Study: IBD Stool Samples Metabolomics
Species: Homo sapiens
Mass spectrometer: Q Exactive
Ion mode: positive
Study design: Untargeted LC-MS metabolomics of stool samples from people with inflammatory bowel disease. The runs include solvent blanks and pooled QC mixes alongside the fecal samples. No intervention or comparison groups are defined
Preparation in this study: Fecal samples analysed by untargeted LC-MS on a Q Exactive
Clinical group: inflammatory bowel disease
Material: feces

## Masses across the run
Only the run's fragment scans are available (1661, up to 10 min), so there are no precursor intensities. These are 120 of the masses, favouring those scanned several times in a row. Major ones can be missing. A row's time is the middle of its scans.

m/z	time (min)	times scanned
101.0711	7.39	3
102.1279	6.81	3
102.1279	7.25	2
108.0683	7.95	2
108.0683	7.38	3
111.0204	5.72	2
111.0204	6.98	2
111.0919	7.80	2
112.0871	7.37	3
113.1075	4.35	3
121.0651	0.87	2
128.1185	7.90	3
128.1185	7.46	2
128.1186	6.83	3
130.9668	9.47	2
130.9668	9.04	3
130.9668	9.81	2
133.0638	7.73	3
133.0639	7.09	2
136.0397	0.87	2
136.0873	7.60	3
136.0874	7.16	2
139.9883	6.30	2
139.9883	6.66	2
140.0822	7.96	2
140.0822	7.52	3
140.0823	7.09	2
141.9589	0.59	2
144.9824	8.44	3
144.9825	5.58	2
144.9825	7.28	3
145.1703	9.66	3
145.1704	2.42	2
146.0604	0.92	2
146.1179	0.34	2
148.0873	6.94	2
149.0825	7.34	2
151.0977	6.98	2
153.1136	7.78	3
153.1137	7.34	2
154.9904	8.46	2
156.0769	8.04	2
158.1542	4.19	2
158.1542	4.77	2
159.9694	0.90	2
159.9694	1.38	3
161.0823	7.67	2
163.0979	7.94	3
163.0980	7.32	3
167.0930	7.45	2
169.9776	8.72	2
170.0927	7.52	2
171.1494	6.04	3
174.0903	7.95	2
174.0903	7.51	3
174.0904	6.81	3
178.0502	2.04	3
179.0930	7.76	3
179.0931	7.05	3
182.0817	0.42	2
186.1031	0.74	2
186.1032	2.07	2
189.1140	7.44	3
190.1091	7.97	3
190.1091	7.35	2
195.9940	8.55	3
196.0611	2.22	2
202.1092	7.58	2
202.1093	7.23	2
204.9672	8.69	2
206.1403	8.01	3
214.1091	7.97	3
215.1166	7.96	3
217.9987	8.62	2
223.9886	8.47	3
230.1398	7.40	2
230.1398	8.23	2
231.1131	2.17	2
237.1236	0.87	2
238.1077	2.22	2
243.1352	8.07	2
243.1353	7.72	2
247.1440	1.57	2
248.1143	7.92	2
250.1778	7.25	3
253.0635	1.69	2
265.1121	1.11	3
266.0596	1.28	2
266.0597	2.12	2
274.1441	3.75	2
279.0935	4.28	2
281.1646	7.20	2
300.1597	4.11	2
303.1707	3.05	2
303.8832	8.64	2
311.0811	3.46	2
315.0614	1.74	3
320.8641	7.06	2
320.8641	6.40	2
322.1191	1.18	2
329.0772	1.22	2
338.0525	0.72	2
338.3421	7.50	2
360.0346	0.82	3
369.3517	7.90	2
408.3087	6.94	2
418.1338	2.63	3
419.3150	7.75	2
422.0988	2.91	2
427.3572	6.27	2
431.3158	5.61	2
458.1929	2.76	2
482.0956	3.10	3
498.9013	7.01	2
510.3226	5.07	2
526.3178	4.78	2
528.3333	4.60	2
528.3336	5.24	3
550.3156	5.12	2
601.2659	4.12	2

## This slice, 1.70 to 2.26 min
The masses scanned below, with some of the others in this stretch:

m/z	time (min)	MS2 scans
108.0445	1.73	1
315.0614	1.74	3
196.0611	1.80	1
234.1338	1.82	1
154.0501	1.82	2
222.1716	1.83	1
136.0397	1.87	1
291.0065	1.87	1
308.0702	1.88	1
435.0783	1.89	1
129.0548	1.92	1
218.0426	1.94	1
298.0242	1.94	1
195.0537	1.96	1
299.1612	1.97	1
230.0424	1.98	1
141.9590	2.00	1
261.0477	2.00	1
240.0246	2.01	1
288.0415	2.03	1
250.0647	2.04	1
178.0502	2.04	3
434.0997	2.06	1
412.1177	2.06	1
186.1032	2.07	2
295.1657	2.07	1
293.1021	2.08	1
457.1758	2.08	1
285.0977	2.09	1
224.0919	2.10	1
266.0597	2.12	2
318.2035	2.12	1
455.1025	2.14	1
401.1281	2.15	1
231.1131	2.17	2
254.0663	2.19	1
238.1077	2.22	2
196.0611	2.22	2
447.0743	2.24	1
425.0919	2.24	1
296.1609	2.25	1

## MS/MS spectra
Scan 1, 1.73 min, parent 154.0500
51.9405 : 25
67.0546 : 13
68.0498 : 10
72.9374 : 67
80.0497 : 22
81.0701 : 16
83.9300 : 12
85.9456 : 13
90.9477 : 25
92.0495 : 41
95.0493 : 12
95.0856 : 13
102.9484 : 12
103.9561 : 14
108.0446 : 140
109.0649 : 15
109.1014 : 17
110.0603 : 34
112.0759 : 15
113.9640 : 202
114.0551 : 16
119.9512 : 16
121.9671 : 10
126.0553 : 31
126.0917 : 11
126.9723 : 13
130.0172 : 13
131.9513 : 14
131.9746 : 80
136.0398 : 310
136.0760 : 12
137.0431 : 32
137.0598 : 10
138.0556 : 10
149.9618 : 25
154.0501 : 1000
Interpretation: Ion C7H8NO3+, likely [M+H]+ of C7H7NO3; structure open. Estimated probability 0.96. Likely class: Benzene and substituted derivatives.
Annotated peaks:
  67.0546 C5H7+
  80.0497 C5H6N+
  92.0495 C6H6N+
  108.0446 C6H6NO+
  110.0603 C6H8NO+
  126.0553 C6H8NO2+
  136.0398 C7H6NO2+
  154.0501 C7H8NO3+ (precursor)
Chance of each structure for C7H7NO3 [M+H]+:
  5-Aminosalicylic acid, Nc1ccc(O)c(C(=O)O)c1 0.32
  Iso-maleimycin, O=C1NC(=O)C2=C1CC(O)C2 0.06
  2-Amino-5-hydroxybenzoic acid, Nc1ccc(O)cc1C(=O)O 0.06
  3-Hydroxyanthranilic acid, Nc1c(O)cccc1C(=O)O 0.06
  something else 0.50

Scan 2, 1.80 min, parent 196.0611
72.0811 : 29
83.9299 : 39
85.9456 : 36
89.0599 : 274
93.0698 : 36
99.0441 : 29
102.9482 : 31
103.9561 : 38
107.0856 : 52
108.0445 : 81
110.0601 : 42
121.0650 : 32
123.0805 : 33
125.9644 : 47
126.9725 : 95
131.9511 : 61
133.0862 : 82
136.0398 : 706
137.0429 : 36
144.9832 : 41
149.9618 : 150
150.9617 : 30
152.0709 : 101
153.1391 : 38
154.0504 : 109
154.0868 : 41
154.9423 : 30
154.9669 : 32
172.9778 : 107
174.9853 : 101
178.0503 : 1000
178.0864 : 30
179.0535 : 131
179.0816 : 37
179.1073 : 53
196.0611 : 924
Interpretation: [M+H]+ of C9H9NO4: N-Acetyl Mesalazine, CC(=O)Nc1ccc(O)c(C(=O)O)c1. Estimated probability 0.91. Likely class: Benzene and substituted derivatives.
Annotated peaks:
  108.0445 C6H6NO+
  110.0601 C6H8NO+
  136.0398 C7H6NO2+
  152.0709 C8H10NO2+
  154.0504 C7H8NO3+
  178.0503 C9H8NO3+
  196.0611 C9H10NO4+ (precursor)
Chance of each structure for C9H9NO4 [M+H]+:
  N-Acetyl Mesalazine, CC(=O)Nc1ccc(O)c(C(=O)O)c1 0.91
  something else 0.09

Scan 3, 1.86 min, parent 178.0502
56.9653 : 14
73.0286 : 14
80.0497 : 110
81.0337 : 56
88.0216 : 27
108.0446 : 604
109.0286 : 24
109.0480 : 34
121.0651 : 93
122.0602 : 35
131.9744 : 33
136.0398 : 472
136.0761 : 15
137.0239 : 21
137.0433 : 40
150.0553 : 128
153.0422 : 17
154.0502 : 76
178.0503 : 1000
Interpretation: Composition C9H8NO3+; not identified further. Estimated probability 1.00. Likely class: Benzene and substituted derivatives.
Annotated peaks:
  80.0497 C5H6N+
  81.0337 C5H5O+
  108.0446 C6H6NO+
  109.0286 C6H5O2+
  122.0602 C7H8NO+
  136.0398 C7H6NO2+
  150.0553 C8H8NO2+
  178.0503 C9H8NO3+ (precursor)

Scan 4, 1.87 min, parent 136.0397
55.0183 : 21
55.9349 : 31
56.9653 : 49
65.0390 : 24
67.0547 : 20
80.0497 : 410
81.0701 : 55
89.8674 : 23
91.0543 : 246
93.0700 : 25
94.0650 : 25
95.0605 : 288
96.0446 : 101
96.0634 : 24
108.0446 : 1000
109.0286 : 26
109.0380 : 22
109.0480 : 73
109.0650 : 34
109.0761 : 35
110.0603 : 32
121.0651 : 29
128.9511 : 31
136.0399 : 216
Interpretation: Best ion formula, uncertain: C7H6NO2+. Possibly formed in the source. Estimated probability 0.54.
Annotated peaks:
  80.0497 C5H6N+
  108.0446 C6H6NO+
  136.0399 C7H6NO2+ (precursor)

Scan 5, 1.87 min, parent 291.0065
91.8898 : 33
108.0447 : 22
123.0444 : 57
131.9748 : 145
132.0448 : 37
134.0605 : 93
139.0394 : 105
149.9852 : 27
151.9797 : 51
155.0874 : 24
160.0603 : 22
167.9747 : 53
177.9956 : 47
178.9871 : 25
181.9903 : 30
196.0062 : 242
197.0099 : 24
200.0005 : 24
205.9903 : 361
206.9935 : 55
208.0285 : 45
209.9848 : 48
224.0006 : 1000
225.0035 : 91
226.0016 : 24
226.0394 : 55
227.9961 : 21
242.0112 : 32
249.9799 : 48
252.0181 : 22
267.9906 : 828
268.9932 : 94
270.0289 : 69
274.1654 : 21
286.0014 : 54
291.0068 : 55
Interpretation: No confident match or formula.

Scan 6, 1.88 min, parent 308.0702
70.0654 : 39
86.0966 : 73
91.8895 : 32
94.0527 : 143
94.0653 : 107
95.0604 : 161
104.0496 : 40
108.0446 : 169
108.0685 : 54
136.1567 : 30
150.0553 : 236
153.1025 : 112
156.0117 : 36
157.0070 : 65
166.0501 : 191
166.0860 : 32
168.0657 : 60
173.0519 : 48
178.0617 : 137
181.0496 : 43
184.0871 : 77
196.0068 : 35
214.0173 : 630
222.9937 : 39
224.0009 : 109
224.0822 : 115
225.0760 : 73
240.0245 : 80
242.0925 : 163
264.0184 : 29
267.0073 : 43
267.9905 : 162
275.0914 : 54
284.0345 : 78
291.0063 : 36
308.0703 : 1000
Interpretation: Ion C13H14N3O4S+, likely [M+H]+ of C13H13N3O4S; structure open. Estimated probability 0.95. Likely class: Benzene and substituted derivatives.
Annotated peaks:
  70.0654 C4H8N+
  94.0527 C5H6N2+•
  94.0653 C6H8N+
  95.0604 C5H7N2+
  104.0496 C7H6N+
  108.0446 C6H6NO+
  150.0553 C8H8NO2+
  156.0117 C6H6NO2S+
  157.0070 C5H5N2O2S+
  166.0501 C8H8NO3+
  166.0860 C9H12NO2+
  168.0657 C8H10NO3+
  178.0617 C8H8N3O2+
  181.0496 C9H9O4+
  184.0871 C11H10N3+
  196.0068 C8H6NO3S+
  214.0173 C8H8NO4S+
  224.0009 C9H6NO4S+
  224.0822 C13H10N3O+
  242.0925 C13H12N3O2+
  308.0703 C13H14N3O4S+ (precursor)
Chance of each structure for C13H13N3O4S [M+H]+:
  O=C(CO)Nc1ccc(S(=O)(=O)Nc2ccccn2)cc1 (in silico) 0.22
  something else 0.78

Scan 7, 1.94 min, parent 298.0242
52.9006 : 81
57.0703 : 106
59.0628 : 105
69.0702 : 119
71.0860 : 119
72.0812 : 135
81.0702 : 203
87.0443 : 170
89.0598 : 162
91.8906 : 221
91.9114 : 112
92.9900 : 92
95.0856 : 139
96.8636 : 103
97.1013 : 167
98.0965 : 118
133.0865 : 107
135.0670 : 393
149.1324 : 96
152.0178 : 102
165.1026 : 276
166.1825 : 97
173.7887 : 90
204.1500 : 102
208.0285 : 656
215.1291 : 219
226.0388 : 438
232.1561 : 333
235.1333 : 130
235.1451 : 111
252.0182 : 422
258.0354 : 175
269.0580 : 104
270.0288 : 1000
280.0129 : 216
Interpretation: Precursor loses H2O to 280.0129, CO to 270.0288, CH2O2 to 252.0182. By mass alone: 135.0670 C6H7N4+, 97.1013 C7H13+, 95.0856 C7H11+, 89.0598 C4H9O2+, 87.0443 C4H7O2+, 81.0702 C6H9+, 72.0812 C4H10N+, 71.0860 C5H11+, 69.0702 C5H9+, 57.0703 C4H9+.

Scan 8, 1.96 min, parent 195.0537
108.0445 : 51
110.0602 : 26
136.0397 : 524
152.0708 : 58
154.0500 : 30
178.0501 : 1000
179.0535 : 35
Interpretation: No confident match or formula.

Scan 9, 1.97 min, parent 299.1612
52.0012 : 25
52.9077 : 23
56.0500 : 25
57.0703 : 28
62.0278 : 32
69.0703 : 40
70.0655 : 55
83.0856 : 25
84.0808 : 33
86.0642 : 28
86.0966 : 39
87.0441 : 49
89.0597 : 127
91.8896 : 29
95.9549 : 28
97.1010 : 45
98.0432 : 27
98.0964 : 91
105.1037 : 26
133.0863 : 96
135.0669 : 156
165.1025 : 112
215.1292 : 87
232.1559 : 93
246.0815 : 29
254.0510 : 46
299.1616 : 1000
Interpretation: By mass alone: 165.1025 C9H13N2O+, 135.0669 C6H7N4+, 133.0863 C6H13O3+, 98.0964 C6H12N+, 97.1010 C7H13+, 89.0597 C4H9O2+, 87.0441 C4H7O2+, 86.0966 C5H12N+, 84.0808 C5H10N+, 83.0856 C6H11+, 70.0655 C4H8N+, 69.0703 C5H9+, 57.0703 C4H9+, 56.0500 C3H6N+.

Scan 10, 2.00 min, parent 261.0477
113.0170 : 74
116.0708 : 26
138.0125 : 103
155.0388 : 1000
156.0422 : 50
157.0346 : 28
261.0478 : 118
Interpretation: Ion C8H13N4O2S2+, likely [M+H]+ of C8H12N4O2S2; structure open. Estimated probability 0.97. Likely class: Azoles.
Annotated peaks:
  113.0170 C4H5N2S+
  138.0125 C5H4N3S+
  155.0388 C5H7N4S+
  261.0478 C8H13N4O2S2+ (precursor)
Chance of each structure for C8H12N4O2S2 [M+H]+:
  NC(N)=Nc1nc(CSCCC(=O)O)cs1 0.48
  COC(=O)CSCc1csc(N=C(N)N)n1 (in silico) 0.08
  something else 0.44

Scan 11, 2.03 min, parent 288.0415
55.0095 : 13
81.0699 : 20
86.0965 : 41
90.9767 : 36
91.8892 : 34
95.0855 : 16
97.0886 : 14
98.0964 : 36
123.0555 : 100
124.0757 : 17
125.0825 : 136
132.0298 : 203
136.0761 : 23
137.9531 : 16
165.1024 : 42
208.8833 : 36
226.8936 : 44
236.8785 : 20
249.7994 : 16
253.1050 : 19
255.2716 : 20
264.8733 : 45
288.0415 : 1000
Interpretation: Composition C11H11N3NaO3S+; not identified further. This ion alone may not settle the call.

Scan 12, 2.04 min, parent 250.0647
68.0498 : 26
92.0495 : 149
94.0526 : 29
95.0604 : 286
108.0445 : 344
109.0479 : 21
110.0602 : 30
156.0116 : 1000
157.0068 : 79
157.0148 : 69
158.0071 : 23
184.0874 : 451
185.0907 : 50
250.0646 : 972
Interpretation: C11H11N3O2S, seen as [M+H]+. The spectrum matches Sulfapyridine, Nc1ccc(S(=O)(=O)Nc2ccccn2)cc1 (MSI level 2). Compound class: Benzene and substituted derivatives.
Annotated peaks:
  92.0495 C6H6N+
  95.0604 C5H7N2+
  108.0445 C6H6NO+
  156.0116 C6H6NO2S+
  157.0068 C5H5N2O2S+
  184.0874 C11H10N3+
  250.0646 C11H12N3O2S+ (precursor)

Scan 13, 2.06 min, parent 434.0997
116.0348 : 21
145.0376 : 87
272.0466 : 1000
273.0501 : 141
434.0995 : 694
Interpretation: Ion C17H21N3NaO7S+, likely [M+Na]+ of C17H21N3O7S; structure open. This ion alone may not settle the call. Estimated probability 0.92.
Annotated peaks:
  145.0376 C6H6N2NaO+
  272.0466 C11H11N3NaO2S+
  434.0995 C17H21N3NaO7S+ (precursor)

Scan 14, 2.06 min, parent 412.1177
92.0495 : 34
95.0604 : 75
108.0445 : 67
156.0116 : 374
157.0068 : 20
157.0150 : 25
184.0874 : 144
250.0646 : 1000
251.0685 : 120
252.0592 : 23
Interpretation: Elutes with scan 13, and together they fit one molecule, C17H21N3O7S, as [M+Na]+ there and [M+H]+ here. So this ion is probably C17H22N3O7S+.
Annotated peaks:
  95.0604 C5H7N2+
  108.0445 C6H6NO+
  156.0116 C6H6NO2S+
  184.0874 C11H10N3+
  250.0646 C11H12N3O2S+
Chance of each structure for C17H21N3O7S [M+H]+:
  O=S(=O)(Nc1ccccn1)c1ccc(NC2OC(CO)C(O)C(O)C2O)cc1 0.25
  Nc1ccc(S(=O)(=O)N(c2ccccn2)C2OC(CO)C(O)C(O)C2O)cc1 (in silico) 0.05
  something else 0.70

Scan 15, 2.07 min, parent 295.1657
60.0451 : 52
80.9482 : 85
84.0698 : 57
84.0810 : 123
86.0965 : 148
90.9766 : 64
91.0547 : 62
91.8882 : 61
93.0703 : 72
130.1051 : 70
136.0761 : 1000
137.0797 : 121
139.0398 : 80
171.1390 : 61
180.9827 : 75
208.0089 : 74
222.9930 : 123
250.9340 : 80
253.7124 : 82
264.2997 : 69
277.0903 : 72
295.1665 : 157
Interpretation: [M+H]+ of C15H22N2O4; a weak lead is H-Tyr-Leu-OH, CC(C)CC(NC(=O)C(N)Cc1ccc(O)cc1)C(=O)O or something close to it. Estimated probability 0.51. Likely class: Carboxylic acids and derivatives.
Annotated peaks:
  60.0451 C2H6NO+
  84.0810 C5H10N+
  86.0965 C5H12N+
  91.0547 C7H7+
  93.0703 C7H9+
  136.0761 C8H10NO+
  139.0398 C7H7O3+
  171.1390 C10H19O2+
  295.1665 C15H23N2O4+ (precursor)

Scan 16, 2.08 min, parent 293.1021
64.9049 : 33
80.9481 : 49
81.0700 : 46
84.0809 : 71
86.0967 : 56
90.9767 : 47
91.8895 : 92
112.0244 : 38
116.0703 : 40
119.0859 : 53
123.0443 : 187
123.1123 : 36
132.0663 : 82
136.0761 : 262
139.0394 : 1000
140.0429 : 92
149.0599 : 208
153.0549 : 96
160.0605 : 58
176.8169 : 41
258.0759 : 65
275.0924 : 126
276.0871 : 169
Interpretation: Precursor loses H2O to 275.0924. By mass alone: 160.0605 C6H10NO4+, 153.0549 C8H9O3+, 139.0394 C7H7O3+, 136.0761 C8H10NO+, 123.0443 C7H7O2+, 119.0859 C9H11+, 86.0967 C5H12N+, 84.0809 C5H10N+.

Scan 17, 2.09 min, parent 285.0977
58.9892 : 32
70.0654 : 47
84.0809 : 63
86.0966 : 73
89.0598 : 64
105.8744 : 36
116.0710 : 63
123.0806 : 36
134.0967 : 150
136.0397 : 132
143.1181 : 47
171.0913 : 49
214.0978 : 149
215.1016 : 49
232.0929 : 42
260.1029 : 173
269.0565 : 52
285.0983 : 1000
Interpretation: By mass alone: 134.0967 C9H12N+, 123.0806 C8H11O+, 116.0710 C5H10NO2+, 89.0598 C4H9O2+, 84.0809 C5H10N+, 70.0654 C4H8N+.

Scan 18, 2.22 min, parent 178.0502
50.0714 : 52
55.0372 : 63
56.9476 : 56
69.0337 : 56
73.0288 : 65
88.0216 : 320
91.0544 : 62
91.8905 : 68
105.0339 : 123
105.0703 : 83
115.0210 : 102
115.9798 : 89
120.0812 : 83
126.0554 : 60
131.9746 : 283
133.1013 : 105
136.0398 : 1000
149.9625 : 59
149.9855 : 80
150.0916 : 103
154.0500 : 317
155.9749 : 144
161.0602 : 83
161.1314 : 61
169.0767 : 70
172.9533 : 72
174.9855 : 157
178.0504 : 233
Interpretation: Best ion formula, uncertain: C9H8NO3+.

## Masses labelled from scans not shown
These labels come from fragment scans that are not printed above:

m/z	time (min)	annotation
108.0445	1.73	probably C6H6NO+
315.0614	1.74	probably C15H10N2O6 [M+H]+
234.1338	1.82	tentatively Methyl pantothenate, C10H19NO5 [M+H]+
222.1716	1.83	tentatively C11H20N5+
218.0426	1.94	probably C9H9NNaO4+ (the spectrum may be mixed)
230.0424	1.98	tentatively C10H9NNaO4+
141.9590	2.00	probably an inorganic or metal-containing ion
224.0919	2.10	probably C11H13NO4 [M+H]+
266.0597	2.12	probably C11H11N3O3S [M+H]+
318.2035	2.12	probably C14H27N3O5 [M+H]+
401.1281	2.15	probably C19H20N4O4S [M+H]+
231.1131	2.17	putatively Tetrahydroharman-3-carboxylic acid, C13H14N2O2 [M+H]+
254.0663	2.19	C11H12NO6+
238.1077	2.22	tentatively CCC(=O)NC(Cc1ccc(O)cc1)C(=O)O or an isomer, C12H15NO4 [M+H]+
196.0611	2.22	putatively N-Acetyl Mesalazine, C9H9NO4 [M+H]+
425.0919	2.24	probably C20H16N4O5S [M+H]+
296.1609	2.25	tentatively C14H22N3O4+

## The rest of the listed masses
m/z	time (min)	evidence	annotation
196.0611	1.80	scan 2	N-Acetyl Mesalazine, C9H9NO4 [M+H]+
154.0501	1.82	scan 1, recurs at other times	probably C7H7NO3 [M+H]+ (perhaps background, or a peak's tail)
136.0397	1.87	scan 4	tentatively C7H6NO2+
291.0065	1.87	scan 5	no label
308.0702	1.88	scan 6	probably C13H13N3O4S [M+H]+
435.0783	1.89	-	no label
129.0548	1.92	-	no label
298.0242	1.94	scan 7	no label
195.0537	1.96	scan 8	no label
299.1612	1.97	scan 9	no label
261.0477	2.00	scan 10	probably C8H12N4O2S2 [M+H]+
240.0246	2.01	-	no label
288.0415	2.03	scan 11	probably C11H11N3NaO3S+
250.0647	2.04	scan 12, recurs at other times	putatively Sulfapyridine, C11H11N3O2S [M+H]+, often an added standard (perhaps background, or a peak's tail)
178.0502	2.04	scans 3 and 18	C9H8NO3+
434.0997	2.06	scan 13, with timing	probably [M+Na]+ of the molecule that gives 412.1177 (C17H21N3O7S)
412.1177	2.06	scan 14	probably C17H21N3O7S [M+H]+
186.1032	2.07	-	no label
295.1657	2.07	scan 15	tentatively H-Tyr-Leu-OH or an isomer, C15H22N2O4 [M+H]+
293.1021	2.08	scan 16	no label
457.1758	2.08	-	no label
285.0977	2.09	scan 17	no label
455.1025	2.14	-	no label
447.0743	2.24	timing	probably [M+Na]+ of the molecule that gives 425.0919 (C20H16N4O5S)

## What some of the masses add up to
- At 2.06 min, 2 masses probably come from one molecule, C17H21N3O7S: 412.1177 [M+H]+ and 434.0997 [M+Na]+.
- At 2.24 min, 2 masses probably come from one molecule, C20H16N4O5S: 425.0919 [M+H]+ and 447.0743 [M+Na]+.